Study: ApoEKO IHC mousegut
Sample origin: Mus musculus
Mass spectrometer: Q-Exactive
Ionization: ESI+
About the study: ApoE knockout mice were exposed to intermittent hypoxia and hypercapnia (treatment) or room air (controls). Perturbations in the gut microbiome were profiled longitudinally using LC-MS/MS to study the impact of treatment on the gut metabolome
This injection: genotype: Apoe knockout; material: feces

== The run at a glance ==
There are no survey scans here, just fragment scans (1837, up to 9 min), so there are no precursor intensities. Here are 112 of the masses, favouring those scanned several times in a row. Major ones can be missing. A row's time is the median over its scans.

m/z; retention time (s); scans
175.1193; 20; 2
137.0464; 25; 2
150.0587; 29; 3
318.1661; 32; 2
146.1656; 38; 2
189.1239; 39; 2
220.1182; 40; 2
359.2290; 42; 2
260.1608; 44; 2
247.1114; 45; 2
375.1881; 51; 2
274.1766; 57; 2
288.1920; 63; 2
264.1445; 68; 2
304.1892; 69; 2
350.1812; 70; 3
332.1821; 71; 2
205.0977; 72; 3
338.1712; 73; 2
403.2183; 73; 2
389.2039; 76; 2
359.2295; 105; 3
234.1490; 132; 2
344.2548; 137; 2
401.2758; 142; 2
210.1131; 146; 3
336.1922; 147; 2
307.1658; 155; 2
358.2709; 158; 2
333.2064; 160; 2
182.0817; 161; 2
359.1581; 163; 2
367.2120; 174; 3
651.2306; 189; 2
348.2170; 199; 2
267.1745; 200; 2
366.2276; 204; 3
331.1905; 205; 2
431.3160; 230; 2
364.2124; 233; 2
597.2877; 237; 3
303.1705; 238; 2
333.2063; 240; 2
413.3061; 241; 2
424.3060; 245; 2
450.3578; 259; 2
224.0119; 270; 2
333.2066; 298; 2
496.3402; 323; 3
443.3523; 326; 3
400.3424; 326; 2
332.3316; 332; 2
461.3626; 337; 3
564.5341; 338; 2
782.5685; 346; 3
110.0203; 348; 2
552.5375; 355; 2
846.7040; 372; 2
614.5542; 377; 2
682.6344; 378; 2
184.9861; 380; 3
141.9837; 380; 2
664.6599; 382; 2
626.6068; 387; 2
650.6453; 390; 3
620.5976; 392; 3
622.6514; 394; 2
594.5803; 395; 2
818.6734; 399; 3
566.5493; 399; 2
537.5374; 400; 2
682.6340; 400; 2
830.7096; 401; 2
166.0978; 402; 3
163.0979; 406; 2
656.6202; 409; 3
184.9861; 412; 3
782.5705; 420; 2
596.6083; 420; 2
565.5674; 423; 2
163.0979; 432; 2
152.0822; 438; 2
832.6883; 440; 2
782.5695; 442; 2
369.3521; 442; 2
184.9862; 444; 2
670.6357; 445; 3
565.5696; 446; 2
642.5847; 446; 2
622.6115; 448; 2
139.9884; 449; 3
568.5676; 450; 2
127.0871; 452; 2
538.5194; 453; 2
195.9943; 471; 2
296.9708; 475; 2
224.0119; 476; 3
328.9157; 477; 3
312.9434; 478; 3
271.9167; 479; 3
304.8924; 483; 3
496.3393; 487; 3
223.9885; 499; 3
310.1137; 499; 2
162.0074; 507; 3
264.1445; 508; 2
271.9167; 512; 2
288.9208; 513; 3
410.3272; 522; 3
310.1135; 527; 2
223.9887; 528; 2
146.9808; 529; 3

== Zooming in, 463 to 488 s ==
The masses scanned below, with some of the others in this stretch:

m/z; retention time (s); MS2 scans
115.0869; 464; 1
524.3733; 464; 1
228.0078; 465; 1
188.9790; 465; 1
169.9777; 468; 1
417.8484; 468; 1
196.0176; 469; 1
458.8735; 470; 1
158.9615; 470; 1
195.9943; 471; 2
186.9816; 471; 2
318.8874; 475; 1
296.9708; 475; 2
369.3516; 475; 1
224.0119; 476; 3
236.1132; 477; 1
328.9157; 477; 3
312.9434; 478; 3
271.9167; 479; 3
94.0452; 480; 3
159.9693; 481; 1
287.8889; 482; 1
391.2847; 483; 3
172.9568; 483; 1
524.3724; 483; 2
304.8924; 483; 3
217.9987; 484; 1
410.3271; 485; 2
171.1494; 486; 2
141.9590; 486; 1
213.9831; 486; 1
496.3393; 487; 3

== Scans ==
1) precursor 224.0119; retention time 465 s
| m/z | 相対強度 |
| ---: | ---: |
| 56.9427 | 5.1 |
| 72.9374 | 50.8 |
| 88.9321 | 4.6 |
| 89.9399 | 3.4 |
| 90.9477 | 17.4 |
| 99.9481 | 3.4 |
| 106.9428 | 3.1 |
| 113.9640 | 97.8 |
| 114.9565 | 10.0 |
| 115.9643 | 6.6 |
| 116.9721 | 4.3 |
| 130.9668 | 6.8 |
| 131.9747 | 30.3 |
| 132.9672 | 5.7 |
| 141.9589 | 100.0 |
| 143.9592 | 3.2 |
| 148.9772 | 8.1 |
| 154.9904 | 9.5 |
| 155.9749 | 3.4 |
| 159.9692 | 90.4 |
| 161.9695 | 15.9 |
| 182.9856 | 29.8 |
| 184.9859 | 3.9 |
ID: Likely inorganic or metal-containing ion. Confidence 0.80.

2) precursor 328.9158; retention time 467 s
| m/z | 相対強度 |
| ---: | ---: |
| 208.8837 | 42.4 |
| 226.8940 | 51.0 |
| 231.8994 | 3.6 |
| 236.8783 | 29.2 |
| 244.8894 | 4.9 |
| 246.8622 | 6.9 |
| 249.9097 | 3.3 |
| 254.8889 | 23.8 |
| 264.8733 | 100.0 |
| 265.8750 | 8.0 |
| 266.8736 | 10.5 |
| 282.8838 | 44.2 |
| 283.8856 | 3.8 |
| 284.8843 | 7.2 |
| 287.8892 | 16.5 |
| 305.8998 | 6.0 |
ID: Likely inorganic or metal-containing ion. Confidence 0.80.

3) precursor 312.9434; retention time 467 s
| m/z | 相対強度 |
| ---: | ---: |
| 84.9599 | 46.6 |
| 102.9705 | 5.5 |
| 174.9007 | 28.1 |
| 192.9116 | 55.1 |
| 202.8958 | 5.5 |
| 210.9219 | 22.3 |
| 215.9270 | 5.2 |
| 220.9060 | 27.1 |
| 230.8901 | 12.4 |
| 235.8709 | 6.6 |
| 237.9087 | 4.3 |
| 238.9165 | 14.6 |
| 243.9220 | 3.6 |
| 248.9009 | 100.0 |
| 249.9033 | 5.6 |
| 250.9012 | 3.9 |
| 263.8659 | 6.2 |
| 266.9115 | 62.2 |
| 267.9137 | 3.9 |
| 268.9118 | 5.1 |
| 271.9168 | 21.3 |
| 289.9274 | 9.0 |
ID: Likely inorganic or metal-containing ion. Confidence 0.80.

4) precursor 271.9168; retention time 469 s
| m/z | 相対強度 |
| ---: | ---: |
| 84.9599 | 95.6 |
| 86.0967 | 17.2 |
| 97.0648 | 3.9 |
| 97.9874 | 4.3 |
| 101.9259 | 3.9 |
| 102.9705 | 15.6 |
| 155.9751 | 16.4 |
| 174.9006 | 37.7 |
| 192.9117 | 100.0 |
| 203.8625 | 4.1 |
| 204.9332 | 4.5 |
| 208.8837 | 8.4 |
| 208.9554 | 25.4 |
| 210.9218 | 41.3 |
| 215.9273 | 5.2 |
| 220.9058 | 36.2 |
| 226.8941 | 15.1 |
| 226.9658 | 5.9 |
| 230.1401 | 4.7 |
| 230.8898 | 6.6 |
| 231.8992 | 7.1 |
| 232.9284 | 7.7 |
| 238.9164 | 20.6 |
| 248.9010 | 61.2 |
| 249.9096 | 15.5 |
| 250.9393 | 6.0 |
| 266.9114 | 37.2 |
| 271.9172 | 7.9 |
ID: Likely inorganic or metal-containing ion. Confidence 0.80.

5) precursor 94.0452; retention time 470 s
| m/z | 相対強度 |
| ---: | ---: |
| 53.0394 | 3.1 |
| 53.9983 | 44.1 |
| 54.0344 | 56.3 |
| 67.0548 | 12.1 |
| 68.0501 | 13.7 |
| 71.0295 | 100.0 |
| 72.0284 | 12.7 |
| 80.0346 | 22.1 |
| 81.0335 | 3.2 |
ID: Not annotated.

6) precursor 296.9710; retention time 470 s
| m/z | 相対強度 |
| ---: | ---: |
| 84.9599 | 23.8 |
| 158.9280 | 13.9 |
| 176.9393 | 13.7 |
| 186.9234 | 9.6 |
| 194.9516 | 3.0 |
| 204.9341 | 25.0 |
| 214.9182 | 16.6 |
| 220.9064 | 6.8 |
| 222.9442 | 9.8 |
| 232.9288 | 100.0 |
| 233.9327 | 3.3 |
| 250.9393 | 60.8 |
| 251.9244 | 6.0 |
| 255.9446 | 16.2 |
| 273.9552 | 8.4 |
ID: Likely inorganic or metal-containing ion. Confidence 0.80.

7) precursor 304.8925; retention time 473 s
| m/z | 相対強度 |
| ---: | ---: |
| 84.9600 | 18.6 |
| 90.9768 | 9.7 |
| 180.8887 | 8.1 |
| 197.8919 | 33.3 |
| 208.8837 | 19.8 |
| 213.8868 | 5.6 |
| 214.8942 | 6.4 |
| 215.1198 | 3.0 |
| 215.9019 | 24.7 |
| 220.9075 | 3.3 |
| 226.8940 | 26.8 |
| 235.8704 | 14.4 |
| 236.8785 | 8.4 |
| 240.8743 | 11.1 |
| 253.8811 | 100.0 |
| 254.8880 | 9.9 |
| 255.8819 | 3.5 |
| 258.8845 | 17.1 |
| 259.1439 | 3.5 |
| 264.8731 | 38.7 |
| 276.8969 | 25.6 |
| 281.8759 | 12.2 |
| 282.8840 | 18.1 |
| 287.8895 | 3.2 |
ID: Likely inorganic or metal-containing ion. Confidence 0.80.

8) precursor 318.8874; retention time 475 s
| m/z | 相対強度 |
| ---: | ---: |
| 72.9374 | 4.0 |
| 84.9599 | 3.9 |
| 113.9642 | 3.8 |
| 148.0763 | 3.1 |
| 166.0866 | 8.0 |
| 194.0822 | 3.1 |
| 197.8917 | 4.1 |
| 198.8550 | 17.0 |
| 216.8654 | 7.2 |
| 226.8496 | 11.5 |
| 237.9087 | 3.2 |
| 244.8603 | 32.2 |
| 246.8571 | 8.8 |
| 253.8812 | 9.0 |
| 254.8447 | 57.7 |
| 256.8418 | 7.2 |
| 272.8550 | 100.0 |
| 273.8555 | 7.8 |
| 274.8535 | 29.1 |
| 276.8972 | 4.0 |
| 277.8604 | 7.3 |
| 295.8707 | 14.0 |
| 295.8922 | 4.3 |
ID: Likely inorganic or metal-containing ion. Confidence 0.80.

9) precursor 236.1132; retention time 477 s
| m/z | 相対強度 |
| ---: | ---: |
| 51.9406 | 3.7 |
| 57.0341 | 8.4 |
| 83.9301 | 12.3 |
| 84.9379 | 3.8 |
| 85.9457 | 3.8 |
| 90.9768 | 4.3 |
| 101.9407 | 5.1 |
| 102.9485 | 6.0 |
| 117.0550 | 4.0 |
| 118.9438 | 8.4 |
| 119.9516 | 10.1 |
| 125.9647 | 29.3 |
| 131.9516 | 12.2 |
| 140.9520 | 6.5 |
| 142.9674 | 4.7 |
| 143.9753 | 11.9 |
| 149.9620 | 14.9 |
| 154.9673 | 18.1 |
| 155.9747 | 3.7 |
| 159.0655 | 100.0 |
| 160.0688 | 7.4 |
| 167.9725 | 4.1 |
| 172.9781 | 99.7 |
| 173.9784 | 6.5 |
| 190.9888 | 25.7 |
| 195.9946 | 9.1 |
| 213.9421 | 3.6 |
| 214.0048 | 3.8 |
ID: Tentatively triacetin, CC(=O)OCC(COC(C)=O)OC(C)=O (C9H14O6, [M+NH4]+). Some main peaks are unassigned, so the spectrum may be mixed.

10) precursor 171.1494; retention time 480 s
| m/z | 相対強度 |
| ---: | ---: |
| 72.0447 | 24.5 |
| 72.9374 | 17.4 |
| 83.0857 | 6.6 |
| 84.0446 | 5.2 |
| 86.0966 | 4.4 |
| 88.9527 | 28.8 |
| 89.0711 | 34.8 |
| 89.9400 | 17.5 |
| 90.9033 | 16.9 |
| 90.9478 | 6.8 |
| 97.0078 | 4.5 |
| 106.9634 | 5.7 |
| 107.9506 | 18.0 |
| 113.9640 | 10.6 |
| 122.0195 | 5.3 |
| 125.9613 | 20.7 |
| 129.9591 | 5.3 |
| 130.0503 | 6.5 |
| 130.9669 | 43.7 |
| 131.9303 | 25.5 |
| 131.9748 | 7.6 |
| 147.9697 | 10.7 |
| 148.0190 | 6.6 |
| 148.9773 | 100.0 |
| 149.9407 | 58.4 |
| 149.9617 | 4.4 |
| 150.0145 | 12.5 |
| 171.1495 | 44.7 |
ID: Best ion formula, uncertain: C9H19N2O+. Some main peaks are unassigned, so the spectrum may be mixed.

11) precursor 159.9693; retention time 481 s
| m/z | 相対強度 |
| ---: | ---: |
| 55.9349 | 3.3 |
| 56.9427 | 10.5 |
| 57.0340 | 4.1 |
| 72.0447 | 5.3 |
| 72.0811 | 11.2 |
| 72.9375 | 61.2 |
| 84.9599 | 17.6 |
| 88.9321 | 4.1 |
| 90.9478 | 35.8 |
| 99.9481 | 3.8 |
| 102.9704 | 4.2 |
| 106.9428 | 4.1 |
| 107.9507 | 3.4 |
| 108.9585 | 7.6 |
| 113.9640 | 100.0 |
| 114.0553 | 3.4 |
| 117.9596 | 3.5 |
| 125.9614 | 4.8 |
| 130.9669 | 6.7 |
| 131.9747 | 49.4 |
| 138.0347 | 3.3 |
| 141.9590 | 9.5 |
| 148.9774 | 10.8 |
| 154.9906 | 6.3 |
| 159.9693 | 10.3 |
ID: Likely inorganic or metal-containing ion. Confidence 0.80.

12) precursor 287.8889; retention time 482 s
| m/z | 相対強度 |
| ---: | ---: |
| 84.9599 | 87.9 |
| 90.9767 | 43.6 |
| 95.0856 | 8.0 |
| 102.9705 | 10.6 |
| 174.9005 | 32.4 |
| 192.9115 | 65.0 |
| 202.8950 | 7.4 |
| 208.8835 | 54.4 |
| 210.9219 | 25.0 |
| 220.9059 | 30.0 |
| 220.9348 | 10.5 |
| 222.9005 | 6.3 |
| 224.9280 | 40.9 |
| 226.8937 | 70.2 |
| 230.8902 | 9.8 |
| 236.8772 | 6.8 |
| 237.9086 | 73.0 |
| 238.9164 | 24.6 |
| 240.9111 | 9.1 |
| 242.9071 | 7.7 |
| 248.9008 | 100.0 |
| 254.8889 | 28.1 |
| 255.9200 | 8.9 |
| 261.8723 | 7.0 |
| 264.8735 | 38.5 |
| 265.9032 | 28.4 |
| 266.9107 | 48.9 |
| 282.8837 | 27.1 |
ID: Likely inorganic or metal-containing ion. Confidence 0.80.

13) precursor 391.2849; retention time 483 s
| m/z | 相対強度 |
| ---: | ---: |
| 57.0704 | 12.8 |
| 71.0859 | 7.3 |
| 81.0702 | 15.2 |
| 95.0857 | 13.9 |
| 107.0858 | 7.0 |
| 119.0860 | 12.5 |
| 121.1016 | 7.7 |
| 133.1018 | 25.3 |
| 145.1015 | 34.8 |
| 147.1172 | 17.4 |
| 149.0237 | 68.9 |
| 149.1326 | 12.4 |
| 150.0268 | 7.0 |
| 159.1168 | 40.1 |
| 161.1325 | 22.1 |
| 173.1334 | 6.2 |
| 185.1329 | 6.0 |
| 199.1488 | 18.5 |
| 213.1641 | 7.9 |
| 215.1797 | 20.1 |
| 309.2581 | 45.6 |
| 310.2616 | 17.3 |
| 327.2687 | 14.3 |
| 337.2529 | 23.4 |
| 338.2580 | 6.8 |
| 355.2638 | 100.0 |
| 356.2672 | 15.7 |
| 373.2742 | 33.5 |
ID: Likely 12-Ketolithocholic acid, CC(CCC(=O)O)C1CCC2C3CCC4CC(O)CCC4(C)C3CC(=O)C12C or a close isomer (C24H38O4, [M+H]+). Confidence 0.74.
Peaks: 57.0704: C4H9+; 71.0859: C5H11+; 81.0702: C6H9+; 95.0857: C7H11+; 107.0858: C8H11+; 119.0860: C9H11+; 121.1016: C9H13+; 133.1018: C10H13+; 145.1015: C11H13+; 147.1172: C11H15+; 149.0237: C8H5O3+; 149.1326: C11H17+; 159.1168: C12H15+; 161.1325: C12H17+; 173.1334: C13H17+; 185.1329: C14H17+; 199.1488: C15H19+ (C9H20O4 lost); 213.1641: C16H21+ (C8H18O4 lost); 215.1797: C16H23+ (C8H16O4 lost); 309.2581: C23H33+; 327.2687: C23H35O+ (CH2O2 + H2O lost); 337.2529: C24H33O+ (3 H2O lost); 355.2638: C24H35O2+ (2 H2O lost); 373.2742: C24H37O3+ (H2O lost)
Ranked candidates for C24H38O4 [M+H]+: 12-Ketolithocholic acid, CC(CCC(=O)O)C1CCC2C3CCC4CC(O)CCC4(C)C3CC(=O)C12C (0.23); 3beta-Hydroxy-11-oxo-5beta-cholan-24-oic Acid, CC(CCC(=O)O)C1CCC2C3CCC4CC(O)CCC4(C)C3C(=O)CC12C (0.12); 3alpha,7beta-Dihydroxy-5beta-chol-22-en-24-oic Acid, CC(C=CC(=O)O)C1CCC2C3C(O)CC4CC(O)CCC4(C)C3CCC12C (0.06); 7beta-Hydroxy-12-oxo-5beta-cholan-24-oic Acid, CC(CCC(=O)O)C1CCC2C3C(O)CC4CCCCC4(C)C3CC(=O)C12C (0.05); other (0.54)

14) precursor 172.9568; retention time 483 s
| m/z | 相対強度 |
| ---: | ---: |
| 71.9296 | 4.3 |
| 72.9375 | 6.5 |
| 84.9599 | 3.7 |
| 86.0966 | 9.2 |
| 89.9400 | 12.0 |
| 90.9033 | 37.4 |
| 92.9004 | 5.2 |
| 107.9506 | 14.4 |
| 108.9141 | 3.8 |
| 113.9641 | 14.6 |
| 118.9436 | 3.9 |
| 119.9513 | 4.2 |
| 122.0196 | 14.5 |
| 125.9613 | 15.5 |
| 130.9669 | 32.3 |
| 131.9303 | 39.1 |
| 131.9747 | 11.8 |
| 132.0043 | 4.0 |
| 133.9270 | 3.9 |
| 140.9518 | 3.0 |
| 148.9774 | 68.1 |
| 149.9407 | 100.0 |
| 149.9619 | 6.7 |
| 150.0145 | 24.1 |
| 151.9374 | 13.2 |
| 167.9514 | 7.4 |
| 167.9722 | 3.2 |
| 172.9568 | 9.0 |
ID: Likely inorganic or metal-containing ion. Confidence 0.80.

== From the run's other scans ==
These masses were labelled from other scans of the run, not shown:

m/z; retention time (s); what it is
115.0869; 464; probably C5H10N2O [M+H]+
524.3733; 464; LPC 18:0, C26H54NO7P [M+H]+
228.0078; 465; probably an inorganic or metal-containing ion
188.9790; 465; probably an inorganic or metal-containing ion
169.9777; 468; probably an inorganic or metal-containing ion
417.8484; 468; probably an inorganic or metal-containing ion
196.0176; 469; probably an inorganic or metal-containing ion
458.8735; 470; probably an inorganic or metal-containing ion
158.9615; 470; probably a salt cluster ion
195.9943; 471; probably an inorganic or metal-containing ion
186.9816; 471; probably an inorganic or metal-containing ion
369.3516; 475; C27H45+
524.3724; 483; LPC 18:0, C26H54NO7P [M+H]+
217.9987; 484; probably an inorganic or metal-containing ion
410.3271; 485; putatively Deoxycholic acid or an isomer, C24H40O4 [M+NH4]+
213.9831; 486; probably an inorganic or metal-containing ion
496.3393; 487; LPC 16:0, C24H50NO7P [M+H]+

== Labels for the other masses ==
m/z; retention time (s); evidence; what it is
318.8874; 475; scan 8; probably an inorganic or metal-containing ion
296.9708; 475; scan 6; probably an inorganic or metal-containing ion
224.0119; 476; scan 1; probably an inorganic or metal-containing ion
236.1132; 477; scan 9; tentatively triacetin, C9H14O6 [M+NH4]+ (the spectrum may be mixed)
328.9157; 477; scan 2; probably an inorganic or metal-containing ion
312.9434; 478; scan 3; probably an inorganic or metal-containing ion
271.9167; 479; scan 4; probably an inorganic or metal-containing ion
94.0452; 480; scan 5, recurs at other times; unlabelled (perhaps background, or a peak's tail)
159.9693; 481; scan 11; probably an inorganic or metal-containing ion
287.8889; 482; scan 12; probably an inorganic or metal-containing ion
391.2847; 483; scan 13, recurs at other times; likely 12-Ketolithocholic acid or an isomer, C24H38O4 [M+H]+ (perhaps background, or a peak's tail)
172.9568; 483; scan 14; probably an inorganic or metal-containing ion
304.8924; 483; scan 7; probably an inorganic or metal-containing ion
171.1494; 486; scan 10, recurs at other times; tentatively C9H19N2O+ (the spectrum may be mixed) (perhaps background, or a peak's tail)
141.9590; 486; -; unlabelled